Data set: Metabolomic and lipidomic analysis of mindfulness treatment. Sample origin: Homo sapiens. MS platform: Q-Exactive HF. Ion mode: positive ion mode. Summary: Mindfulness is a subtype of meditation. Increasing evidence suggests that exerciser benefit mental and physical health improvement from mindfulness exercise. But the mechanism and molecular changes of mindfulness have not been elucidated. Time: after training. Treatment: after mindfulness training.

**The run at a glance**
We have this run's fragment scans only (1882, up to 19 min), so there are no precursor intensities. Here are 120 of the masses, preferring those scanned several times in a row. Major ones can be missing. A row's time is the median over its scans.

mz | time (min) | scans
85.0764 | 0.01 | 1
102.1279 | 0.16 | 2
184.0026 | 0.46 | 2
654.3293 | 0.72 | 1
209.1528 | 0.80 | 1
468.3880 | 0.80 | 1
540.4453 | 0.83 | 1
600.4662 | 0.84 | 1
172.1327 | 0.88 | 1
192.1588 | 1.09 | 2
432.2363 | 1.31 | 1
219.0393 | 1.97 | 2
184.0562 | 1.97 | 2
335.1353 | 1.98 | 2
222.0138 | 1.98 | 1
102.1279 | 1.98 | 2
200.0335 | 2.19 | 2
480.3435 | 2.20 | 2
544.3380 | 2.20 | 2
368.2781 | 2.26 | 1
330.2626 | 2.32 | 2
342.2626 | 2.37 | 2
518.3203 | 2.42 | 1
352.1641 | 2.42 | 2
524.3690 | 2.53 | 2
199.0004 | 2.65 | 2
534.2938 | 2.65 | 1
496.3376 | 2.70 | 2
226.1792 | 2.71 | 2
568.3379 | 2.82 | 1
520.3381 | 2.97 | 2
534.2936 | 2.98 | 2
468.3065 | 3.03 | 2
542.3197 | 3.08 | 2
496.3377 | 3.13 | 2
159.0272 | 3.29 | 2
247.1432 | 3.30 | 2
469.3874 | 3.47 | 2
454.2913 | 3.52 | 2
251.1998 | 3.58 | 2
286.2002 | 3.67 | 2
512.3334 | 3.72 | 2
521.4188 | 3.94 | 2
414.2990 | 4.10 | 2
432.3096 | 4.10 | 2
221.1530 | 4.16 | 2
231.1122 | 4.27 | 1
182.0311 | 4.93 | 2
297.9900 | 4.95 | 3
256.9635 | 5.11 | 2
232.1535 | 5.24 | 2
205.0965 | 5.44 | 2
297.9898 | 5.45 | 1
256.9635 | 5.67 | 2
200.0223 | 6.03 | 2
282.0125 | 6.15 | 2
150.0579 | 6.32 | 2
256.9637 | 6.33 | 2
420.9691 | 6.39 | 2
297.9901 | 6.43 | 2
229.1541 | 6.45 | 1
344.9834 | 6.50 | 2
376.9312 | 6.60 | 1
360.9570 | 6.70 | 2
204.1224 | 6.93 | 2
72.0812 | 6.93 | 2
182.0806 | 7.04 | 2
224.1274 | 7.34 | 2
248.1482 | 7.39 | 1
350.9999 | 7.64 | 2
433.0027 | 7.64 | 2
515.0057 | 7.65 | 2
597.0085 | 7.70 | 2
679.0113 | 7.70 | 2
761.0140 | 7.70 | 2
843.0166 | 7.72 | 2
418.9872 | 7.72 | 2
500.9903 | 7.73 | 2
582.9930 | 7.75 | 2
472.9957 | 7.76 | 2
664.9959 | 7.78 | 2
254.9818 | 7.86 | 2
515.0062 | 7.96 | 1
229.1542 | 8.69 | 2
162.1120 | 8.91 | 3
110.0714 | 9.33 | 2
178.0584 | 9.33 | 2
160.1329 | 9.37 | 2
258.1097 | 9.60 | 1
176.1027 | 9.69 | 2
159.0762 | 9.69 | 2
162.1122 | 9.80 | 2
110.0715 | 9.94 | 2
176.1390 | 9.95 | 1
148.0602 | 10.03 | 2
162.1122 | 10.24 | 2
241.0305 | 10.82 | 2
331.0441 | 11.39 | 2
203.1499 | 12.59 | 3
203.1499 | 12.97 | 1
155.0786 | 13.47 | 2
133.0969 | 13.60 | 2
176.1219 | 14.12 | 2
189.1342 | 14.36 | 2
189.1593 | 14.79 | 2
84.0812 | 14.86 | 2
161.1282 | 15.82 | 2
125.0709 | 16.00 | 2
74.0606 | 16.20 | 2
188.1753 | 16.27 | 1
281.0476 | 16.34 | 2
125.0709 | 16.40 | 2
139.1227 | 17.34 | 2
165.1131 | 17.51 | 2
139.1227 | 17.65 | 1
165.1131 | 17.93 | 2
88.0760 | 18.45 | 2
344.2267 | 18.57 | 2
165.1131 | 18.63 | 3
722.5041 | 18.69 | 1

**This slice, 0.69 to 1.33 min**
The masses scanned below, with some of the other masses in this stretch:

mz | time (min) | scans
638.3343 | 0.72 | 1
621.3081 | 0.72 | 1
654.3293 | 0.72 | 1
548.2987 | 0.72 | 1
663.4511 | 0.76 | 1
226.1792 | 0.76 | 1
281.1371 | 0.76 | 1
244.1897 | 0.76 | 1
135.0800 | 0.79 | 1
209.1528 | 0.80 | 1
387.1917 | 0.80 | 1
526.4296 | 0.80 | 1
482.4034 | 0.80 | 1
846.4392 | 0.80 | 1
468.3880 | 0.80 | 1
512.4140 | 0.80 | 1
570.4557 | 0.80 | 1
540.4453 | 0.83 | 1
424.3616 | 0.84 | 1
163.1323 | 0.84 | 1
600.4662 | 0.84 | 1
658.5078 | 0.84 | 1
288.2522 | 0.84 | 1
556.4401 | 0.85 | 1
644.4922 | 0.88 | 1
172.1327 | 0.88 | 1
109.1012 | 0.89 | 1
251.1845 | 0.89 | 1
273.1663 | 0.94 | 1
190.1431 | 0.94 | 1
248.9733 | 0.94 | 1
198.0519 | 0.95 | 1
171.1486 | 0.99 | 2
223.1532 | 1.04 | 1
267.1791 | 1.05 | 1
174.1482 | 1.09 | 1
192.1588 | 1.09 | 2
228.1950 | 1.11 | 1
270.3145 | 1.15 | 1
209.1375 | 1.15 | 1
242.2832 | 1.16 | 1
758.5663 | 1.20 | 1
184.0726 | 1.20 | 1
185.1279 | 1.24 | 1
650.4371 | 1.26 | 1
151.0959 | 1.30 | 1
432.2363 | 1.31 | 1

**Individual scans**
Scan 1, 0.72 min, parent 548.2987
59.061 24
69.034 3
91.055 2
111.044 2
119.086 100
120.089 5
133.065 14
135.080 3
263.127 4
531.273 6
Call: By mass alone: 119.086 C9H11+, 59.061 C2H7N2+. Tentative formulas, best first: C23H40F2N7O6+, score 0.33.

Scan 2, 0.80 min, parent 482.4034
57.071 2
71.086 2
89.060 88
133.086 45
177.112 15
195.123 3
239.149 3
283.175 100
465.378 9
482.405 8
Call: Ion C25H56NO7+, likely [M+NH4]+ of C25H52O7; structure open. Estimated probability 0.92.
Possible structures for C25H52O7 [M+NH4]+ (probability):
CCCCCCCCCCCCCOCCOCCOCCOCCOCCOCCO, p=0.28
CCCCCCCCCCCC(C)OCCOCCOCCOCCOCCOCCO (in silico), p=0.06
not listed, p=0.66
Annotated peaks:
283.175: C12H27O7+
465.378: C25H53O7+ loss of NH3
482.405: precursor

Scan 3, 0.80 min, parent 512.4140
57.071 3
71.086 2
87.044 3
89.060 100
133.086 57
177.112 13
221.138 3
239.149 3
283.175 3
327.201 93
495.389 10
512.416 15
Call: Ion C26H58NO8+, likely [M+NH4]+ of C26H54O8; structure open. Estimated probability 0.95. Class: Organooxygen compounds.
Annotated peaks:
89.060: C4H9O2+
133.086: C6H13O3+
177.112: C8H17O4+
327.201: C14H31O8+
495.389: C26H55O8+ loss of NH3
512.416: precursor

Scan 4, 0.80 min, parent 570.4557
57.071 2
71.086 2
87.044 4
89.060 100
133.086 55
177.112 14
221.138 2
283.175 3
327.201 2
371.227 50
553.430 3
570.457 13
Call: Ion C29H64NO9+, likely [M+NH4]+ of C29H60O9; structure open. Estimated probability 0.96. Class: Organooxygen compounds.
Possible structures for C29H60O9 [M+NH4]+ (probability):
CCCCCCCCCCCC(C)OCCOCCOCCOCCOCCOCCOCCOCCO, p=0.26
CCCCCCCCCCCCCOCCOCCOCCOCCOCCOCCOCCOCCO, p=0.14
CCCCCCCCCCC(CC)OCCOCCOCCOCCOCCOCCOCCOCCO (in silico), p=0.04
CCCCCCC(CCCCCC)OCCOCCOCCOCCOCCOCCOCCOCCO (in silico), p=0.03
not listed, p=0.53
Annotated peaks:
87.044: C4H7O2+
89.060: C4H9O2+
133.086: C6H13O3+
177.112: C8H17O4+
371.227: C16H35O9+
570.457: precursor

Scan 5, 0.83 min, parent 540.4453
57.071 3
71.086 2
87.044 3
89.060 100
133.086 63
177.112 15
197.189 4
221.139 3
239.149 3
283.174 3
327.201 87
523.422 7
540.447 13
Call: [M+NH4]+ of C28H58O8; a weak lead is CCCCCCCCCCCCCCOCCOCCOCCOCCOCCOCCOCCO or something close to it. Estimated probability 0.61.
Annotated peaks:
327.201: C14H31O8+
523.422: C28H59O8+ loss of NH3
540.447: precursor

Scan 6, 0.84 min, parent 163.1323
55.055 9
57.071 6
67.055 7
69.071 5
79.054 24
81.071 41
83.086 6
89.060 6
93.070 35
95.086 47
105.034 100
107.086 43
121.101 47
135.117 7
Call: Ion C8H19O3+, likely [M+H]+ of C8H18O3; structure open.

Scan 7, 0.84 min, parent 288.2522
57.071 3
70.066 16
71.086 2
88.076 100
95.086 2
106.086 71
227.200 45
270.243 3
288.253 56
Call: Lauryl diethanolamide, C16H33NO3, [M+H]+, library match (level 2). SMILES CCCCCCCCCCCC(=O)N(CCO)CCO Chain isomers are possible. (Lipids and lipid-like molecules > Fatty Acyls).
Annotated peaks:
70.066: C4H8N+
71.086: C5H11+
88.076: C4H10NO+
95.086: C7H11+
106.086: C4H12NO2+
227.200: C14H27O2+ loss of C2H7NO
270.243: C16H32NO2+ loss of H2O
288.253: precursor

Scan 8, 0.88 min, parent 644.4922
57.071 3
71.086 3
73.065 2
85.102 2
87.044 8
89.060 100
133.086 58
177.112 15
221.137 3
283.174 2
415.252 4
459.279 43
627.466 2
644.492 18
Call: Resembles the [M+NH4]+ spectrum of Polidocanol (CCCCCCCCCCCCOCCOCCOCCOCCOCCOCCOCCOCCOCCO, m/z 600.4681); the precursor differs by +C2H4O. Likely C32H66O11, observed as [M+NH4]+. The formula is firmer than the structure.
Annotated peaks:
57.071: C4H9+
71.086: C5H11+
73.065: C4H9O+
85.102: C6H13+
87.044: C4H7O2+
89.060: C4H9O2+
133.086: C6H13O3+
177.112: C8H17O4+
459.279: C20H43O11+
627.466: C32H67O11+ loss of NH3
644.492: precursor

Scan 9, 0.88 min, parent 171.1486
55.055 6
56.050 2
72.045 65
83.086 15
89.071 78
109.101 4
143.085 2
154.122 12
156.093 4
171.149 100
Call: Ion C9H19N2O+, likely [M+H]+ of C9H18N2O; structure open. Estimated probability 0.89.
Possible structures for C9H18N2O [M+H]+ (probability):
3-Cyclohexyl-1,1-dimethylurea, CN(C)C(=O)NC1CCCCC1, p=0.28
not listed, p=0.72
Annotated peaks:
55.055: C4H7+
72.045: C3H6NO+ loss of C6H13N
83.086: C6H11+ loss of C3H8N2O
89.071: C3H9N2O+ loss of C6H10
109.101: C8H13+ loss of CH6N2O
154.122: C9H16NO+ loss of NH3
171.149: precursor

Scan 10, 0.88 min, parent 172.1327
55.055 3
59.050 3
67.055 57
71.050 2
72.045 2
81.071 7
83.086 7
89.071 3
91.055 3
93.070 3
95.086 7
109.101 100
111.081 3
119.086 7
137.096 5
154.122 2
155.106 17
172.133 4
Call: Ion formula C9H18NO2+; adduct and structure open. Estimated probability 1.00.
Annotated peaks:
67.055: C5H7+
81.071: C6H9+ loss of C3H9NO2
83.086: C6H11+ loss of C3H7NO2
95.086: C7H11+ loss of C2H7NO2
109.101: C8H13+ loss of CH5NO2
119.086: C9H11+ loss of 2 H2O + NH3
137.096: C9H13O+ loss of H2O + NH3
155.106: C9H15O2+ loss of NH3
172.133: precursor

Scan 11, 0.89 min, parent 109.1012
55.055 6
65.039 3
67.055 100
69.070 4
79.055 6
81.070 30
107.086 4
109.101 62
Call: Ion formula C8H13+; adduct and structure open. Estimated probability 1.00.
Annotated peaks:
55.055: C4H7+ loss of C4H6
67.055: C5H7+ loss of C3H6
79.055: C6H7+ loss of C2H6
81.070: C6H9+ loss of C2H4
109.101: precursor

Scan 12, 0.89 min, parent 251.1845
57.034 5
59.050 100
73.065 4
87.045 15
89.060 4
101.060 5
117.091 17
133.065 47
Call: [M+H]+ of C12H26O5; best candidate, uncertain: Tetrapropylene glycol, CC(O)COC(C)COC(C)COC(C)CO. Estimated probability 0.64. Class: Organooxygen compounds.
Possible structures for C12H26O5 [M+H]+ (probability):
Tetrapropylene glycol, CC(O)COC(C)COC(C)COC(C)CO, p=0.64
CC(O)COC(C)COCC(C)OCC(C)O, p=0.03
not listed, p=0.33
Annotated peaks:
57.034: C3H5O+
59.050: C3H7O+
73.065: C4H9O+
87.045: C4H7O2+
89.060: C4H9O2+
101.060: C5H9O2+
117.091: C6H13O2+

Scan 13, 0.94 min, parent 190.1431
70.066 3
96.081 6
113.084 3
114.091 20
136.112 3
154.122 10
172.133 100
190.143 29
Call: Ion C9H20NO3+, likely [M+H]+ of C9H19NO3; structure open. Estimated probability 0.99.
Annotated peaks:
96.081: C6H10N+
114.091: C6H12NO+ loss of C3H8O2
154.122: C9H16NO+ loss of 2 H2O
172.133: C9H18NO2+ loss of H2O
190.143: precursor

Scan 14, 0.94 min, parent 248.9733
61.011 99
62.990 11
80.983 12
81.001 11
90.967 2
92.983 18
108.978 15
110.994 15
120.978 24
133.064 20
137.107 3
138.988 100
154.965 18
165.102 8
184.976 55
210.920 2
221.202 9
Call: Likely inorganic or metal-containing ion. Estimated probability 0.80.

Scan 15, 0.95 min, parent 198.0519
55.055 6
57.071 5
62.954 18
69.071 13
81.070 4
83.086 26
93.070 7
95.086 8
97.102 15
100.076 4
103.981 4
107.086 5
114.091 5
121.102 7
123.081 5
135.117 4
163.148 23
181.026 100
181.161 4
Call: Precursor loses NH3 to 181.026. Tentative formulas, best first: C5H13NO5P+, score 0.35; C7H13KNO3+, score 0.30.

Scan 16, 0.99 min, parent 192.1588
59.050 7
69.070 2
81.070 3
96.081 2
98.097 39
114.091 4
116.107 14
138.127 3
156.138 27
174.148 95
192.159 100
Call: Putatively Triisopropanolamine (C9H21NO3, [M+H]+): CC(O)CN(CC(C)O)CC(C)O.
Annotated peaks:
59.050: C3H7O+
81.070: C6H9+
96.081: C6H10N+
98.097: C6H12N+
114.091: C6H12NO+
116.107: C6H14NO+ loss of C3H8O2
138.127: C9H16N+ loss of 3 H2O
156.138: C9H18NO+ loss of 2 H2O
174.148: C9H20NO2+ loss of H2O
192.159: precursor

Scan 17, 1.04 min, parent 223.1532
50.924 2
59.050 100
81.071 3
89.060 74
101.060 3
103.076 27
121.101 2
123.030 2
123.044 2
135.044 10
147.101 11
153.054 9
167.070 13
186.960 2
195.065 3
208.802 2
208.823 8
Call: Likely Tetraglyme, COCCOCCOCCOCCOC or a close isomer (C10H22O5, [M+H]+). Estimated probability 0.71. Class: Organooxygen compounds.
Possible structures for C10H22O5 [M+H]+ (probability):
Tetraglyme, COCCOCCOCCOCCOC, p=0.38
CC(O)COC(C)COCCOCCO (in silico), p=0.04
not listed, p=0.58
Annotated peaks:
59.050: C3H7O+
89.060: C4H9O2+
103.076: C5H11O2+
147.101: C7H15O3+ loss of C3H8O2

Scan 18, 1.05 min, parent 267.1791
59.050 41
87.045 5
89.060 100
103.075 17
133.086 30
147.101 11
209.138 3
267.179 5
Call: Ion C12H27O6+, likely [M+H]+ of C12H26O6; structure open. Estimated probability 1.00. Class: Organooxygen compounds.
Possible structures for C12H26O6 [M+H]+ (probability):
CC(O)COCCOCCOCCOCC(C)O, p=0.08
CC(CO)OCCOCCOCCOC(C)CO, p=0.05
OCCCOCCOCCOCCOCCCO, p=0.05
CC(CO)OCC(C)OCCOCCOCCO (in silico), p=0.04
CC(O)COC(C)COCCOCCOCCO (in silico), p=0.03
not listed, p=0.75
Annotated peaks:
59.050: C3H7O+
87.045: C4H7O2+
89.060: C4H9O2+
103.075: C5H11O2+
133.086: C6H13O3+
147.101: C7H15O3+
267.179: precursor

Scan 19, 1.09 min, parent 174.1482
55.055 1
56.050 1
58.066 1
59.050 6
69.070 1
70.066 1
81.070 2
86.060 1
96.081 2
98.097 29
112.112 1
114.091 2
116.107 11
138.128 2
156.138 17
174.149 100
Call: Comes out with scan 16, and together they fit one molecule, C9H21NO3, as [M+H]+ there and [M+H-H2O]+ here. The ion is then C9H20NO2+.
Annotated peaks:
58.066: C3H8N+
59.050: C3H7O+
69.070: C5H9+
81.070: C6H9+
96.081: C6H10N+
98.097: C6H12N+ loss of C3H8O2
114.091: C6H12NO+ loss of C3H8O
116.107: C6H14NO+ loss of C3H6O
138.128: C9H16N+ loss of 2 H2O
156.138: C9H18NO+ loss of H2O
174.149: precursor

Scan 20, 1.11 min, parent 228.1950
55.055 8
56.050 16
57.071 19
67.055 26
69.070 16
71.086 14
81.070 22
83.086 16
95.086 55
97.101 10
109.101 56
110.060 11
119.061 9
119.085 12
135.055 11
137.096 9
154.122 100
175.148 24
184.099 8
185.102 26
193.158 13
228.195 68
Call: Ion C13H26NO2+, likely [M+H]+ of C13H25NO2; structure open. Estimated probability 0.91.
Possible structures for C13H25NO2 [M+H]+ (probability):
13-aminotridec-8-enoic acid, NCCCCC=CCCCCCCC(=O)O, p=0.08
butyl 2-[1-(aminomethyl)cyclohexyl]acetate, CCCCOC(=O)CC1(CN)CCCCC1, p=0.07
1-(heptan-2-ylamino)cyclopentane-1-carboxylic acid, CCCCCC(C)NC1(C(=O)O)CCCC1, p=0.03
not listed, p=0.82
Annotated peaks:
55.055: C4H7+
56.050: C3H6N+
57.071: C4H9+
67.055: C5H7+
69.070: C5H9+
71.086: C5H11+
81.070: C6H9+
83.086: C6H11+
95.086: C7H11+
97.101: C7H13+
109.101: C8H13+
110.060: C6H8NO+
119.085: C9H11+
154.122: C9H16NO+ loss of C4H10O
175.148: C13H19+ loss of 2 H2O + NH3
193.158: C13H21O+ loss of H2O + NH3
228.195: precursor

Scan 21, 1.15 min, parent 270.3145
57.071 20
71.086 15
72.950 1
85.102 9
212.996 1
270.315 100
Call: Ion formula C18H40N+; adduct and structure open. Estimated probability 1.00. Class: Organonitrogen compounds.
Annotated peaks:
57.071: C4H9+
71.086: C5H11+
85.102: C6H13+
270.315: precursor

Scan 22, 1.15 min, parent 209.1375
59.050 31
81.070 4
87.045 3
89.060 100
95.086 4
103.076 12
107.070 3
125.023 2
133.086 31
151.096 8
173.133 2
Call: Ion C9H21O5+, likely [M+H]+ of C9H20O5; structure open. Estimated probability 1.00. Class: Organooxygen compounds.
Possible structures for C9H20O5 [M+H]+ (probability):
2-[2-[2-(2-hydroxyethoxy)ethoxy]ethoxy]propan-1-ol, CC(CO)OCCOCCOCCO (in silico), p=0.16
COCCOCCOCCOCCO, p=0.06
not listed, p=0.78
Annotated peaks:
59.050: C3H7O+
81.070: C6H9+
89.060: C4H9O2+
95.086: C7H11+
103.076: C5H11O2+
133.086: C6H13O3+ loss of C3H8O2
151.096: C6H15O4+ loss of C3H6O

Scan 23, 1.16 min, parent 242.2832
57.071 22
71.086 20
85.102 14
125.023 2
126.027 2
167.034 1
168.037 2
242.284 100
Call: Ion formula C16H36N+; adduct and structure open. Estimated probability 1.00. Class: Organonitrogen compounds.
Annotated peaks:
57.071: C4H9+
71.086: C5H11+
85.102: C6H13+
242.284: precursor

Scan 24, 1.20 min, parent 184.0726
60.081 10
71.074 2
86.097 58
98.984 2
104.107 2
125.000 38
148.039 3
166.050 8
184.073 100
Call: [M]+, C5H15NO4P, C[N+](C)(C)CCOP(=O)(O)O, Phosphocholine [level 2]. Class: Organic nitrogen compounds / Organonitrogen compounds.
Annotated peaks:
60.081: C3H10N+ protonated trimethylamine
86.097: C5H12N+ loss of H3PO4
98.984: H4O4P+ loss of C5H11N
104.107: C5H14NO+ choline
125.000: C2H6O4P+ loss of C3H9N
184.073: precursor

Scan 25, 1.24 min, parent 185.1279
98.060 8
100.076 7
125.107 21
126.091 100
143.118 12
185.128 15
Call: Likely N-[3-(2-oxopyrrolidin-1-yl)propyl]acetamide, CC(=O)NCCCN1CCCC1=O (C9H16N2O2, [M+H]+). Estimated probability 0.76. Class: Pyrrolidines.
Possible structures for C9H16N2O2 [M+H]+ (probability):
N-[3-(2-oxopyrrolidin-1-yl)propyl]acetamide, CC(=O)NCCCN1CCCC1=O, p=0.76
not listed, p=0.24
Annotated peaks:
98.060: C5H8NO+ loss of C4H9NO
100.076: C5H10NO+ loss of C4H7NO
125.107: C7H13N2+ loss of C2H4O2
126.091: C7H12NO+ (*CCCN1CCCC1=O)
143.118: C7H15N2O+ loss of C2H2O
185.128: precursor

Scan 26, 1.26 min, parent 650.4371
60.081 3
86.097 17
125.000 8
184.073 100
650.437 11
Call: Probably PC 25:1;O, C33H65NO9P, as [M]+. Estimated probability 0.70.
Annotated peaks:
86.097: C5H12N+
125.000: C2H6O4P+
184.073: C5H15NO4P+
650.437: precursor

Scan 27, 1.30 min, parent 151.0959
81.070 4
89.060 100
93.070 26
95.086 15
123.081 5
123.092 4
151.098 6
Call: Likely Triethylene glycol, OCCOCCOCCO (C6H14O4, [M+H]+). Estimated probability 0.76. Class: Organooxygen compounds.
Possible structures for C6H14O4 [M+H]+ (probability):
Triethylene glycol, OCCOCCOCCO, p=0.76
not listed, p=0.24
Annotated peaks:
89.060: C4H9O2+ (*CCOCCO)
151.098: precursor

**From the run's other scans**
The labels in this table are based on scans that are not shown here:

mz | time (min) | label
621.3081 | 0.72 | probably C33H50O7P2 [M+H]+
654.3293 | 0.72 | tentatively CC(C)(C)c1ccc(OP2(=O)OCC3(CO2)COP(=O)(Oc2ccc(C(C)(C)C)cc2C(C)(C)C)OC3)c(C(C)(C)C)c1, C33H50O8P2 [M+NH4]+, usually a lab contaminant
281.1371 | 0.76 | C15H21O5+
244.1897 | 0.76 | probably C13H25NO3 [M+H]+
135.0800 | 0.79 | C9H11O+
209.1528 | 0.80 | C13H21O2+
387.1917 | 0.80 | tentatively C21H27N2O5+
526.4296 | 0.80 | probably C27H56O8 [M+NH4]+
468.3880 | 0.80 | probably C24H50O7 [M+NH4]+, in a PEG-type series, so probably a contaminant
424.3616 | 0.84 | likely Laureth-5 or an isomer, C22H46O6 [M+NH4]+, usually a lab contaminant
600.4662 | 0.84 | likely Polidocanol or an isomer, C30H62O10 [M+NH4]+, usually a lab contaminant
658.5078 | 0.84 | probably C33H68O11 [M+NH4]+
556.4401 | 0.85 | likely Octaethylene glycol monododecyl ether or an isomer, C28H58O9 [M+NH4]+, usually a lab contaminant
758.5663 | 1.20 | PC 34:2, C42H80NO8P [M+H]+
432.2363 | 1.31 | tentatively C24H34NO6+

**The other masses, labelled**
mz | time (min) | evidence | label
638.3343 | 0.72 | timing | probably [M+NH4]+ of the molecule that gives 621.3081 (C33H50O7P2)
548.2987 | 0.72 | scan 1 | not assigned
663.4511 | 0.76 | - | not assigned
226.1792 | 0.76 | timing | probably [M+H-H2O]+ of the molecule that gives 244.1897 (C13H25NO3)
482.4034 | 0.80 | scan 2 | probably C25H52O7 [M+NH4]+
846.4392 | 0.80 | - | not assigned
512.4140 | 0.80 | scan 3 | probably C26H54O8 [M+NH4]+, in a PEG-type series, so probably a contaminant
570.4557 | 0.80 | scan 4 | probably C29H60O9 [M+NH4]+
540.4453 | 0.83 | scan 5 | tentatively CCCCCCCCCCCCCCOCCOCCOCCOCCOCCOCCOCCO or an isomer, C28H58O8 [M+NH4]+, usually a lab contaminant
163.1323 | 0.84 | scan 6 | probably C8H18O3 [M+H]+
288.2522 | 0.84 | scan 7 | putatively Lauryl diethanolamide or an isomer, C16H33NO3 [M+H]+, usually a lab contaminant
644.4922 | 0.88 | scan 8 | probably C32H66O11 [M+NH4]+, in a PEG-type series, so probably a contaminant
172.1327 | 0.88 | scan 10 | C9H18NO2+
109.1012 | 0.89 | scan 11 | C8H13+
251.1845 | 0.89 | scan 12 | tentatively Tetrapropylene glycol, C12H26O5 [M+H]+, usually a lab contaminant
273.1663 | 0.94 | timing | probably [M+Na]+ of the molecule that gives 251.1845 (tentatively Tetrapropylene glycol), usually a lab contaminant
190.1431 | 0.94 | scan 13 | probably C9H19NO3 [M+H]+
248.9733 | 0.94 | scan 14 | probably an inorganic or metal-containing ion
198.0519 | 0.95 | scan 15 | not assigned
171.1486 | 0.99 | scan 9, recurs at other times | probably C9H18N2O [M+H]+ (perhaps background, or a peak's tail)
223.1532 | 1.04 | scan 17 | likely Tetraglyme or an isomer, C10H22O5 [M+H]+, usually a lab contaminant
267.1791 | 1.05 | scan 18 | probably C12H26O6 [M+H]+
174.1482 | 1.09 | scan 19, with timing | probably [M+H-H2O]+ of the molecule that gives 192.1588 (putatively Triisopropanolamine), usually a lab contaminant
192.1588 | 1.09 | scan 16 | putatively Triisopropanolamine, C9H21NO3 [M+H]+, usually a lab contaminant
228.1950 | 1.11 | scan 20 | probably C13H25NO2 [M+H]+
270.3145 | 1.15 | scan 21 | C18H40N+
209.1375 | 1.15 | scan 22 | probably C9H20O5 [M+H]+
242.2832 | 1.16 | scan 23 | C16H36N+
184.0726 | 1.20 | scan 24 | putatively Phosphocholine, C5H15NO4P [M]+
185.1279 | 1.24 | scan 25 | likely N-[3-(2-oxopyrrolidin-1-yl)propyl]acetamide, C9H16N2O2 [M+H]+
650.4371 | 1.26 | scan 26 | likely PC 25:1;O, C33H65NO9P [M]+
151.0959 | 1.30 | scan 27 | likely Triethylene glycol, C6H14O4 [M+H]+, usually a lab contaminant

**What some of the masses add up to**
- At 0.72 min, 2 masses probably come from one molecule, C33H50O7P2: 621.3081 [M+H]+ and 638.3343 [M+NH4]+.
- At 0.76 min, 2 masses probably come from one molecule, C13H25NO3: 244.1897 [M+H]+ and 226.1792 [M+H-H2O]+.
- At 0.89 min, 2 masses probably come from one molecule, tentatively Tetrapropylene glycol (C12H26O5), usually a lab contaminant: 251.1845 [M+H]+ and 273.1663 [M+Na]+.
- At 1.09 min, 2 masses probably come from one molecule, putatively Triisopropanolamine (C9H21NO3), usually a lab contaminant: 192.1588 [M+H]+ and 174.1482 [M+H-H2O]+.